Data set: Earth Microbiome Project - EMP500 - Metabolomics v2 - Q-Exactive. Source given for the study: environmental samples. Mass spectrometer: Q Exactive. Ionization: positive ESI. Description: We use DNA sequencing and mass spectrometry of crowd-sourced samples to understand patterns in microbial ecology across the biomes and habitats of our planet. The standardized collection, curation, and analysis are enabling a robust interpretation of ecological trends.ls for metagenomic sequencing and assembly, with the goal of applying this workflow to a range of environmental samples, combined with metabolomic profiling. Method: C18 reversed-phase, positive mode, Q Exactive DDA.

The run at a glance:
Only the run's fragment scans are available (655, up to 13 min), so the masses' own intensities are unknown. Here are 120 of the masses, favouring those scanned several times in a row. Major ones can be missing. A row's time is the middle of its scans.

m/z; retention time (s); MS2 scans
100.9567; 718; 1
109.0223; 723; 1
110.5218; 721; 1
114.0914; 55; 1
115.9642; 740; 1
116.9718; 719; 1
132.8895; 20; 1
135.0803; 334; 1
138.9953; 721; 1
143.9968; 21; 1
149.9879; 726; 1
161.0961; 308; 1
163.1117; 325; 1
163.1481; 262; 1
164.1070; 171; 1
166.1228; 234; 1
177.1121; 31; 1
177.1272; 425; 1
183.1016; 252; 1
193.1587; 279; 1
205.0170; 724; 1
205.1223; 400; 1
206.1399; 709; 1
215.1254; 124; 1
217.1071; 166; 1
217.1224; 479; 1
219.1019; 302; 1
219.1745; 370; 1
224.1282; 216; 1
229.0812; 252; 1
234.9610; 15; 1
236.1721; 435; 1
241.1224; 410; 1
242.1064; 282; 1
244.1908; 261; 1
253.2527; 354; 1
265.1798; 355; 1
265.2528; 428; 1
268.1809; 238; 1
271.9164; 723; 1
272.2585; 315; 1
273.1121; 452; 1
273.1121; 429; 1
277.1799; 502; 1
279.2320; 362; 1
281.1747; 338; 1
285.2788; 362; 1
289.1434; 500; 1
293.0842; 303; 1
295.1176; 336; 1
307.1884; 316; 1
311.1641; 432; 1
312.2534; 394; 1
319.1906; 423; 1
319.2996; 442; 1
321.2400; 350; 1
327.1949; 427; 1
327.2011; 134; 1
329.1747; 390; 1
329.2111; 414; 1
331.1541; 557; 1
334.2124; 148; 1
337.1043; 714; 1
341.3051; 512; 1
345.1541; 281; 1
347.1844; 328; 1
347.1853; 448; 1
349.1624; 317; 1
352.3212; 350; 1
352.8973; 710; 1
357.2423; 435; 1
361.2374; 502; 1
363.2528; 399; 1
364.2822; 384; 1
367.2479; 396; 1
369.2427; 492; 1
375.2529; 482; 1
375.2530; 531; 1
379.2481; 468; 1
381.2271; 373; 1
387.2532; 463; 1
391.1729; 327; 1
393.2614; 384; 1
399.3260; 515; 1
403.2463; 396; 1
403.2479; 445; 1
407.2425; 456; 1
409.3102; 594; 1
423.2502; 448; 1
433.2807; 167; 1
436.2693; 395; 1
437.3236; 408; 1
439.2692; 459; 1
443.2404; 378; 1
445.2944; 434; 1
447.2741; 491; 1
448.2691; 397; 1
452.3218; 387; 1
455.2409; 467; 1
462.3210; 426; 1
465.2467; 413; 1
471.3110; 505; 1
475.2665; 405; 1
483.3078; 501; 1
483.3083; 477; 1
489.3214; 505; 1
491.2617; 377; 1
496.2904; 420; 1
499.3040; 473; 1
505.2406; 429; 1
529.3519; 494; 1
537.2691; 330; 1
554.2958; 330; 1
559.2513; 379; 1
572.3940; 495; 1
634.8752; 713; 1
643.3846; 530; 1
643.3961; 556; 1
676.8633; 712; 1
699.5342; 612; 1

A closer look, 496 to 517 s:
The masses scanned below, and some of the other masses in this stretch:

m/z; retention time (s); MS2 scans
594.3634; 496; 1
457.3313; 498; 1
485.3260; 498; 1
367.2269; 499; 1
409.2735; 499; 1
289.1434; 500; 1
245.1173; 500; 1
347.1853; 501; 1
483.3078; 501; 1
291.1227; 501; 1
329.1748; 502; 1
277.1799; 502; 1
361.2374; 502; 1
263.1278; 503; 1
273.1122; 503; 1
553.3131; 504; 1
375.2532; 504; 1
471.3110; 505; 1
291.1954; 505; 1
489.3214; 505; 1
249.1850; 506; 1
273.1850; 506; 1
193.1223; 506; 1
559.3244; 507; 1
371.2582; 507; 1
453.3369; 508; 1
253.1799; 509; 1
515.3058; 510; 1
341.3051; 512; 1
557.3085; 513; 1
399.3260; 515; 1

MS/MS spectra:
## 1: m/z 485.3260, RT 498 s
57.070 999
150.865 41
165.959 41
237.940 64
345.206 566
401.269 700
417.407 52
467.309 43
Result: The ion is C30H45O5+. Confidence 0.95.
Peak formulas, by exact mass:
- 57.070 C4H9+
- 345.206 C21H29O4+
- 401.269 C25H37O4+ loss of C5H8O

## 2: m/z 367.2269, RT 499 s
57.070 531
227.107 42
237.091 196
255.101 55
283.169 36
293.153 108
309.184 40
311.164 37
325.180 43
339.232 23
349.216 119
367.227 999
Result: The ion is C24H31O3+. Confidence 0.99.
Peak formulas, by exact mass:
- 57.070 C4H9+
- 227.107 C15H15O2+
- 237.091 C16H13O2+
- 255.101 C16H15O3+
- 283.169 C19H23O2+ loss of C5H8O
- 293.153 C20H21O2+ loss of C4H10O
- 309.184 C21H25O2+ loss of C3H6O
- 311.164 C20H23O3+ loss of C4H8
- 325.180 C21H25O3+ loss of C3H6
- 339.232 C23H31O2+ loss of CO
- 349.216 C24H29O2+ loss of H2O
- 367.227 C24H31O3+ (precursor)

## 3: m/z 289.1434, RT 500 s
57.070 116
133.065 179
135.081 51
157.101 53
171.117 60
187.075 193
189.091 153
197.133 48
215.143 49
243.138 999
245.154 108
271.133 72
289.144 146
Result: The ion is C17H21O4+. Confidence 1.00.
Peak formulas, by exact mass:
- 57.070 C4H9+
- 133.065 C9H9O+
- 135.081 C9H11O+
- 157.101 C12H13+
- 171.117 C13H15+
- 187.075 C12H11O2+
- 189.091 C12H13O2+
- 197.133 C15H17+ loss of C2H4O4
- 215.143 C15H19O+ loss of C2H2O3
- 243.138 C16H19O2+ loss of CH2O2
- 245.154 C16H21O2+ loss of CO2
- 271.133 C17H19O3+ loss of H2O
- 289.144 C17H21O4+ (precursor)

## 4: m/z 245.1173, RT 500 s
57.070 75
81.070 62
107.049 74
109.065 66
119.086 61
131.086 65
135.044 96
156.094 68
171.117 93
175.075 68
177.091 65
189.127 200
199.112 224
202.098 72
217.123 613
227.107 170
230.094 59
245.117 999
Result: The ion is C15H17O3+. Confidence 1.00.
Peak formulas, by exact mass:
- 57.070 C4H9+
- 81.070 C6H9+
- 107.049 C7H7O+
- 109.065 C7H9O+
- 119.086 C9H11+
- 131.086 C10H11+
- 135.044 C8H7O2+
- 156.094 C12H12+•
- 171.117 C13H15+ loss of C2H2O3
- 175.075 C11H11O2+ loss of C4H6O
- 177.091 C11H13O2+ loss of C4H4O
- 189.127 C13H17O+ loss of C2O2
- 199.112 C14H15O+ loss of CH2O2
- 202.098 C13H14O2+•
- 217.123 C14H17O2+ loss of CO
- 227.107 C15H15O2+ loss of H2O
- 245.117 C15H17O3+ (precursor)

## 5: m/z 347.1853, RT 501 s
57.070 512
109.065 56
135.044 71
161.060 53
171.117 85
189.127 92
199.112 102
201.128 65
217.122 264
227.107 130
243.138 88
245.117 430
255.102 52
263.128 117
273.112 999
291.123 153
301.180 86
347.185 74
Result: The ion is C20H27O5+. Confidence 1.00.
Peak formulas, by exact mass:
- 57.070 C4H9+
- 109.065 C7H9O+
- 135.044 C8H7O2+
- 161.060 C10H9O2+
- 171.117 C13H15+
- 189.127 C13H17O+
- 199.112 C14H15O+
- 201.128 C14H17O+
- 217.122 C14H17O2+
- 227.107 C15H15O2+
- 243.138 C16H19O2+
- 245.117 C15H17O3+
- 263.128 C15H19O4+ loss of C5H8O
- 273.112 C16H17O4+ loss of C4H10O
- 291.123 C16H19O5+ loss of C4H8
- 301.180 C19H25O3+ loss of CH2O2
- 347.185 C20H27O5+ (precursor)

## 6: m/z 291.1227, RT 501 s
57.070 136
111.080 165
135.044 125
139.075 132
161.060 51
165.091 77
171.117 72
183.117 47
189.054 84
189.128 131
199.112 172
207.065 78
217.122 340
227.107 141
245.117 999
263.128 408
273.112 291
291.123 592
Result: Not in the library, but it fragments like 8,9-epoxy-14-oxo-germacra-1,10E,4,5Z,7,11-trienolide (C=C1C(=O)OC2C=C(C)CCC=C(C=O)C3OC3C12) offset by +30.0106 = +CH2O. (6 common, 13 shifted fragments) That gives C16H18O5 ([M+H]+). Treat the relationship as a lead only.
Peak formulas, by exact mass:
- 111.080 C7H11O+
- 171.117 C13H15+
- 189.054 C11H9O3+
- 189.128 C13H17O+
- 199.112 C14H15O+ loss of C2H4O4
- 217.122 C14H17O2+ loss of C2H2O3
- 227.107 C15H15O2+ loss of CH2O2 + H2O
- 245.117 C15H17O3+ loss of CH2O2
- 263.128 C15H19O4+ loss of CO
- 273.112 C16H17O4+ loss of H2O
- 291.123 C16H19O5+ (precursor)

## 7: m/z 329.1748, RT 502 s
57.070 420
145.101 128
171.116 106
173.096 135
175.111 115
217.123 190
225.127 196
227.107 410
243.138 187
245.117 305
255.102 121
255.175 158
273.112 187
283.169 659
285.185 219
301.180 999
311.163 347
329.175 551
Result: The ion is C20H25O4+. Confidence 1.00.
Peak formulas, by exact mass:
- 57.070 C4H9+
- 145.101 C11H13+
- 171.116 C13H15+
- 173.096 C12H13O+
- 175.111 C12H15O+
- 217.123 C14H17O2+
- 225.127 C16H17O+
- 227.107 C15H15O2+
- 243.138 C16H19O2+ loss of C4H6O2
- 245.117 C15H17O3+ loss of C5H8O
- 255.102 C16H15O3+ loss of C4H10O
- 255.175 C18H23O+ loss of C2H2O3
- 273.112 C16H17O4+ loss of C4H8
- 283.169 C19H23O2+ loss of CH2O2
- 285.185 C19H25O2+ loss of CO2
- 301.180 C19H25O3+ loss of CO
- 311.163 C20H23O3+ loss of H2O
- 329.175 C20H25O4+ (precursor)

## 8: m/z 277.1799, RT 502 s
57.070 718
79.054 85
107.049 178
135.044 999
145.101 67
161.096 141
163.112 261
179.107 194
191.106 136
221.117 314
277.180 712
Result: The ion is C17H25O3+. Confidence 0.99.
Peak formulas, by exact mass:
- 57.070 C4H9+
- 79.054 C6H7+
- 107.049 C7H7O+
- 135.044 C8H7O2+
- 145.101 C11H13+
- 161.096 C11H13O+
- 163.112 C11H15O+
- 179.107 C11H15O2+ loss of C6H10O
- 191.106 C12H15O2+ loss of C5H10O
- 221.117 C13H17O3+ loss of C4H8
- 277.180 C17H25O3+ (precursor)
Chance of each structure for C17H24O3 [M+H]+:
- CC(C)(C)c1cc(CC(=O)C=O)cc(C(C)(C)C)c1O (in silico): 8%
- 1-(3,5-ditert-butyl-4-hydroxyphenyl)propane-1,2-dione, CC(=O)C(=O)c1cc(C(C)(C)C)c(O)c(C(C)(C)C)c1: 7%
- CC(C)(C)c1cc(C2OC=CO2)cc(C(C)(C)C)c1O (in silico): 4%
- (2,6-ditert-butyl-4-formylphenyl) acetate, CC(=O)Oc1c(C(C)(C)C)cc(C=O)cc1C(C)(C)C: 3%
- other: 78%

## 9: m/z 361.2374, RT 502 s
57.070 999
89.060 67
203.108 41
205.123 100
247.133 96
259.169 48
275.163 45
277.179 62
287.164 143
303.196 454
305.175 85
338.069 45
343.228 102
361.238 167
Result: The ion is C22H33O4+. Confidence 0.99.
Peak formulas, by exact mass:
- 57.070 C4H9+
- 203.108 C13H15O2+
- 205.123 C13H17O2+
- 247.133 C15H19O3+
- 259.169 C17H23O2+
- 277.179 C17H25O3+ loss of C5H8O
- 287.164 C18H23O3+ loss of C4H10O
- 303.196 C19H27O3+ loss of C3H6O
- 305.175 C18H25O4+ loss of C4H8
- 361.238 C22H33O4+ (precursor)

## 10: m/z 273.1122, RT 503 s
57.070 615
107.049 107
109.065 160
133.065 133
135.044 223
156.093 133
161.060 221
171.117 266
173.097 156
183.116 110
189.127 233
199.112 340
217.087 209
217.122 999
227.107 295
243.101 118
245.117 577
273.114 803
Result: Elutes with scan 6, and the two masses fit one molecule, C16H18O5, as [M+H]+ there and [M+H-H2O]+ here. So this ion is probably C16H17O4+.
Peak formulas, by exact mass:
- 57.070 C4H9+
- 107.049 C7H7O+
- 109.065 C7H9O+
- 133.065 C9H9O+
- 135.044 C8H7O2+
- 156.093 C12H12+•
- 161.060 C10H9O2+
- 171.117 C13H15+
- 173.097 C12H13O+
- 183.116 C14H15+ loss of C2H2O4
- 189.127 C13H17O+ loss of C3O3
- 199.112 C14H15O+ loss of C2H2O3
- 217.087 C13H13O3+ loss of C3H4O
- 217.122 C14H17O2+ loss of C2O2
- 227.107 C15H15O2+ loss of CH2O2
- 243.101 C15H15O3+ loss of CH2O
- 245.117 C15H17O3+ loss of CO
- 273.114 C16H17O4+ (precursor)

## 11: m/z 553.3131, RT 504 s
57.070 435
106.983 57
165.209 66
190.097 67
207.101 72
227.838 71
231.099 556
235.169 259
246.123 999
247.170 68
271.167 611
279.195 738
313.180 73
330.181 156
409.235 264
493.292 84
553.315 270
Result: Fragments with one fitting formula: 57.070 C4H9+. Ranked ion formulas (unconfirmed): C31H46NaO7+, score 0.32. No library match.

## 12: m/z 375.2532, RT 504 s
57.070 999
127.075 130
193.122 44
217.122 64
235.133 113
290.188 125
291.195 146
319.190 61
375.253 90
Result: The ion is C23H35O4+. Confidence 0.99.
Peak formulas, by exact mass:
- 57.070 C4H9+
- 127.075 C7H11O2+
- 193.122 C12H17O2+
- 217.122 C14H17O2+
- 235.133 C14H19O3+
- 290.188 C18H26O3+•
- 291.195 C18H27O3+ loss of C5H8O
- 319.190 C19H27O4+ loss of C4H8
- 375.253 C23H35O4+ (precursor)

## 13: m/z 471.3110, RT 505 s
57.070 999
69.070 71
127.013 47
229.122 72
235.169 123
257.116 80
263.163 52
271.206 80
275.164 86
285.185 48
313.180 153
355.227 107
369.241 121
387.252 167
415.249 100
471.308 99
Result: The ion is C29H43O5+. Confidence 0.93.
Peak formulas, by exact mass:
- 57.070 C4H9+
- 69.070 C5H9+
- 229.122 C15H17O2+
- 235.169 C15H23O2+
- 263.163 C16H23O3+
- 271.206 C19H27O+
- 275.164 C17H23O3+
- 285.185 C19H25O2+
- 313.180 C20H25O3+
- 355.227 C23H31O3+
- 369.241 C24H33O3+
- 387.252 C24H35O4+ loss of C5H8O
- 415.249 C25H35O5+ loss of C4H8
- 471.308 C29H43O5+ (precursor)

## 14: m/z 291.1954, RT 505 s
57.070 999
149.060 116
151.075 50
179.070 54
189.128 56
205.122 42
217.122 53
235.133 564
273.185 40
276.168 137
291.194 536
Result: The ion is C18H27O3+. Confidence 0.99.
Peak formulas, by exact mass:
- 57.070 C4H9+
- 149.060 C9H9O2+
- 151.075 C9H11O2+
- 179.070 C10H11O3+
- 189.128 C13H17O+
- 205.122 C13H17O2+ loss of C5H10O
- 217.122 C14H17O2+ loss of C4H10O
- 235.133 C14H19O3+ loss of C4H8
- 273.185 C18H25O2+ loss of H2O
- 291.194 C18H27O3+ (precursor)

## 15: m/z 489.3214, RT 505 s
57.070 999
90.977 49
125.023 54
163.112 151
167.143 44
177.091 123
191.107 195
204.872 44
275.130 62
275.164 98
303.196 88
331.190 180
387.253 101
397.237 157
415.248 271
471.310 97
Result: The ion is C29H45O6+. Confidence 0.95.
Peak formulas, by exact mass:
- 57.070 C4H9+
- 125.023 C6H5O3+
- 163.112 C11H15O+
- 167.143 C11H19O+
- 177.091 C11H13O2+
- 191.107 C12H15O2+
- 275.164 C17H23O3+
- 303.196 C19H27O3+
- 331.190 C20H27O4+
- 387.253 C24H35O4+
- 415.248 C25H35O5+ loss of C4H10O
- 471.310 C29H43O5+ loss of H2O

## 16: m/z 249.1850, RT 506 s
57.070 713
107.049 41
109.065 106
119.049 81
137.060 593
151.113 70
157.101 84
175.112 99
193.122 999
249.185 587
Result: The ion is C16H25O2+. Confidence 1.00.
Peak formulas, by exact mass:
- 57.070 C4H9+
- 107.049 C7H7O+
- 109.065 C7H9O+
- 119.049 C8H7O+
- 137.060 C8H9O2+
- 151.113 C10H15O+ loss of C6H10O
- 175.112 C12H15O+ loss of C4H10O
- 193.122 C12H17O2+ loss of C4H8
- 249.185 C16H25O2+ (precursor)

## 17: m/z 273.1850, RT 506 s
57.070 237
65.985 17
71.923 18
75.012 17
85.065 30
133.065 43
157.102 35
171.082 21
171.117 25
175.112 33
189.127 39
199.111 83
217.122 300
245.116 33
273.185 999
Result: The ion is C18H25O2+. Confidence 1.00.
Peak formulas, by exact mass:
- 57.070 C4H9+
- 85.065 C5H9O+
- 133.065 C9H9O+
- 157.102 C12H13+
- 171.117 C13H15+
- 175.112 C12H15O+ loss of C6H10O
- 189.127 C13H17O+ loss of C5H8O
- 199.111 C14H15O+ loss of C4H10O
- 217.122 C14H17O2+ loss of C4H8
- 273.185 C18H25O2+ (precursor)

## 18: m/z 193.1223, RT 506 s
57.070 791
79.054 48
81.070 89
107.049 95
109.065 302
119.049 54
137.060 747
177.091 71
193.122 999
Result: The ion is C12H17O2+. Confidence 1.00. Likely class: Benzene and substituted derivatives. May be an in-source fragment.
Peak formulas, by exact mass:
- 57.070 C4H9+
- 79.054 C6H7+
- 81.070 C6H9+
- 107.049 C7H7O+ loss of C5H10O
- 109.065 C7H9O+ loss of C5H8O
- 119.049 C8H7O+ loss of C4H10O
- 137.060 C8H9O2+ loss of C4H8
- 177.091 C11H13O2+ loss of CH4
- 193.122 C12H17O2+ (precursor)

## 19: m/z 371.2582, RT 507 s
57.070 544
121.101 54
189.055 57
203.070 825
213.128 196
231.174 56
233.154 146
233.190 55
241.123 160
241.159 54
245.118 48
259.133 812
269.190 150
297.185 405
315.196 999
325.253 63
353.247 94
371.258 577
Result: The ion is C24H35O3+. Confidence 0.99.
Peak formulas, by exact mass:
- 57.070 C4H9+
- 121.101 C9H13+
- 189.055 C11H9O3+
- 203.070 C12H11O3+
- 213.128 C15H17O+
- 231.174 C16H23O+
- 233.154 C15H21O2+
- 233.190 C16H25O+
- 241.123 C16H17O2+
- 241.159 C17H21O+
- 245.118 C15H17O3+
- 259.133 C16H19O3+
- 269.190 C19H25O+
- 297.185 C20H25O2+ loss of C4H10O
- 315.196 C20H27O3+ loss of C4H8
- 325.253 C23H33O+ loss of CH2O2
- 353.247 C24H33O2+ loss of H2O
- 371.258 C24H35O3+ (precursor)

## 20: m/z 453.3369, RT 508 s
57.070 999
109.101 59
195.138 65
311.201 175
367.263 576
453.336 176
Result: The ion is C30H45O3+. Confidence 1.00.
Peak formulas, by exact mass:
- 57.070 C4H9+
- 109.101 C8H13+
- 195.138 C12H19O2+
- 311.201 C21H27O2+
- 367.263 C25H35O2+ loss of C5H10O
- 453.336 C30H45O3+ (precursor)

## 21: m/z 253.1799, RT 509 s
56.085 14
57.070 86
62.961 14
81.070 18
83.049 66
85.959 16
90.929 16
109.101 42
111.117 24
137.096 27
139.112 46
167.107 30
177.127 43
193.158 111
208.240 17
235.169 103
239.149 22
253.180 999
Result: C15H25O3+; most likely C15H24O3 as [M+H]+. No structure assigned. Confidence 0.88.
Peak formulas, by exact mass:
- 57.070 C4H9+
- 81.070 C6H9+
- 83.049 C5H7O+
- 109.101 C8H13+
- 111.117 C8H15+
- 137.096 C9H13O+
- 139.112 C9H15O+
- 167.107 C10H15O2+ loss of C5H10O
- 177.127 C12H17O+ loss of C3H8O2
- 193.158 C13H21O+ loss of C2H4O2
- 235.169 C15H23O2+ loss of H2O
- 253.180 C15H25O3+ (precursor)

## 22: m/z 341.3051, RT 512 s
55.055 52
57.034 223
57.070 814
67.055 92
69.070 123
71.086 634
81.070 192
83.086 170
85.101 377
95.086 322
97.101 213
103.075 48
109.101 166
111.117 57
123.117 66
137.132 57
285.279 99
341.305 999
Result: The ion is C21H41O3+. Confidence 1.00.
Peak formulas, by exact mass:
- 55.055 C4H7+
- 57.034 C3H5O+
- 57.070 C4H9+
- 67.055 C5H7+
- 69.070 C5H9+
- 71.086 C5H11+
- 81.070 C6H9+
- 83.086 C6H11+
- 85.101 C6H13+
- 95.086 C7H11+
- 97.101 C7H13+
- 103.075 C5H11O2+
- 109.101 C8H13+
- 111.117 C8H15+
- 123.117 C9H15+
- 137.132 C10H17+
- 285.279 C18H37O2+ loss of C3H4O
- 341.305 C21H41O3+ (precursor)

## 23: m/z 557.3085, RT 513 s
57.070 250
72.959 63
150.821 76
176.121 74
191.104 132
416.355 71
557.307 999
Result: Ion formula probably C30H46NaO8+. Confidence 0.73.
Peak formulas, by exact mass:
- 57.070 C4H9+
- 191.104 C10H16NaO2+
- 557.307 C30H46NaO8+ (precursor)

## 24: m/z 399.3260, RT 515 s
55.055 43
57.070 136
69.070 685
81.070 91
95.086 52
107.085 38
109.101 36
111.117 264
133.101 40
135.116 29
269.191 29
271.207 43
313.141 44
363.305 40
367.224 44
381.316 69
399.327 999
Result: The ion is C27H43O2+. Confidence 1.00. Likely class: Steroids and steroid derivatives.
Peak formulas, by exact mass:
- 55.055 C4H7+
- 57.070 C4H9+
- 69.070 C5H9+
- 81.070 C6H9+
- 95.086 C7H11+
- 107.085 C8H11+
- 109.101 C8H13+
- 111.117 C8H15+
- 133.101 C10H13+
- 363.305 C27H39+ loss of 2 H2O
- 381.316 C27H41O+ loss of H2O
- 399.327 C27H43O2+ (precursor)

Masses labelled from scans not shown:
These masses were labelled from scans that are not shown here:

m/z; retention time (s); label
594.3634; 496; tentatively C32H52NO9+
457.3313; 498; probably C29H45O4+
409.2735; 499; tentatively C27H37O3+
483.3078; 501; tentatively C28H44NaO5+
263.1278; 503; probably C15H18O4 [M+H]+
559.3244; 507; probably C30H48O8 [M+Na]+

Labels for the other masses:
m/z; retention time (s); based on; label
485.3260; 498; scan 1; C30H45O5+
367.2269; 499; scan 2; C24H31O3+
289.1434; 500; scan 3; C17H21O4+
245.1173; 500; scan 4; C15H17O3+
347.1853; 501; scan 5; C20H27O5+
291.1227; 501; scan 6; probably C16H18O5 [M+H]+
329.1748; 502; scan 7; C20H25O4+
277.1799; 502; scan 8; C17H25O3+
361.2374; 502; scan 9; C22H33O4+
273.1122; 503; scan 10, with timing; probably [M+H-H2O]+ of the molecule that gives 291.1227 (C16H18O5)
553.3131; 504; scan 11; unlabelled
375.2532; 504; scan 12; C23H35O4+
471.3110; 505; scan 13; C29H43O5+
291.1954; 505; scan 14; C18H27O3+
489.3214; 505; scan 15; C29H45O6+
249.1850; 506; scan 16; C16H25O2+
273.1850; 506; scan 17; C18H25O2+
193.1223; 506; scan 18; C12H17O2+
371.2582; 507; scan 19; C24H35O3+
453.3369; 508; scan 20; C30H45O3+
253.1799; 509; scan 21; probably C15H24O3 [M+H]+
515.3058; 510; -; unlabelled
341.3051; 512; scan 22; C21H41O3+
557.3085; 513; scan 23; tentatively C30H46NaO8+
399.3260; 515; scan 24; C27H43O2+

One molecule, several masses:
- At 501 s, 2 masses probably come from one molecule, C16H18O5: 291.1227 [M+H]+ and 273.1122 [M+H-H2O]+.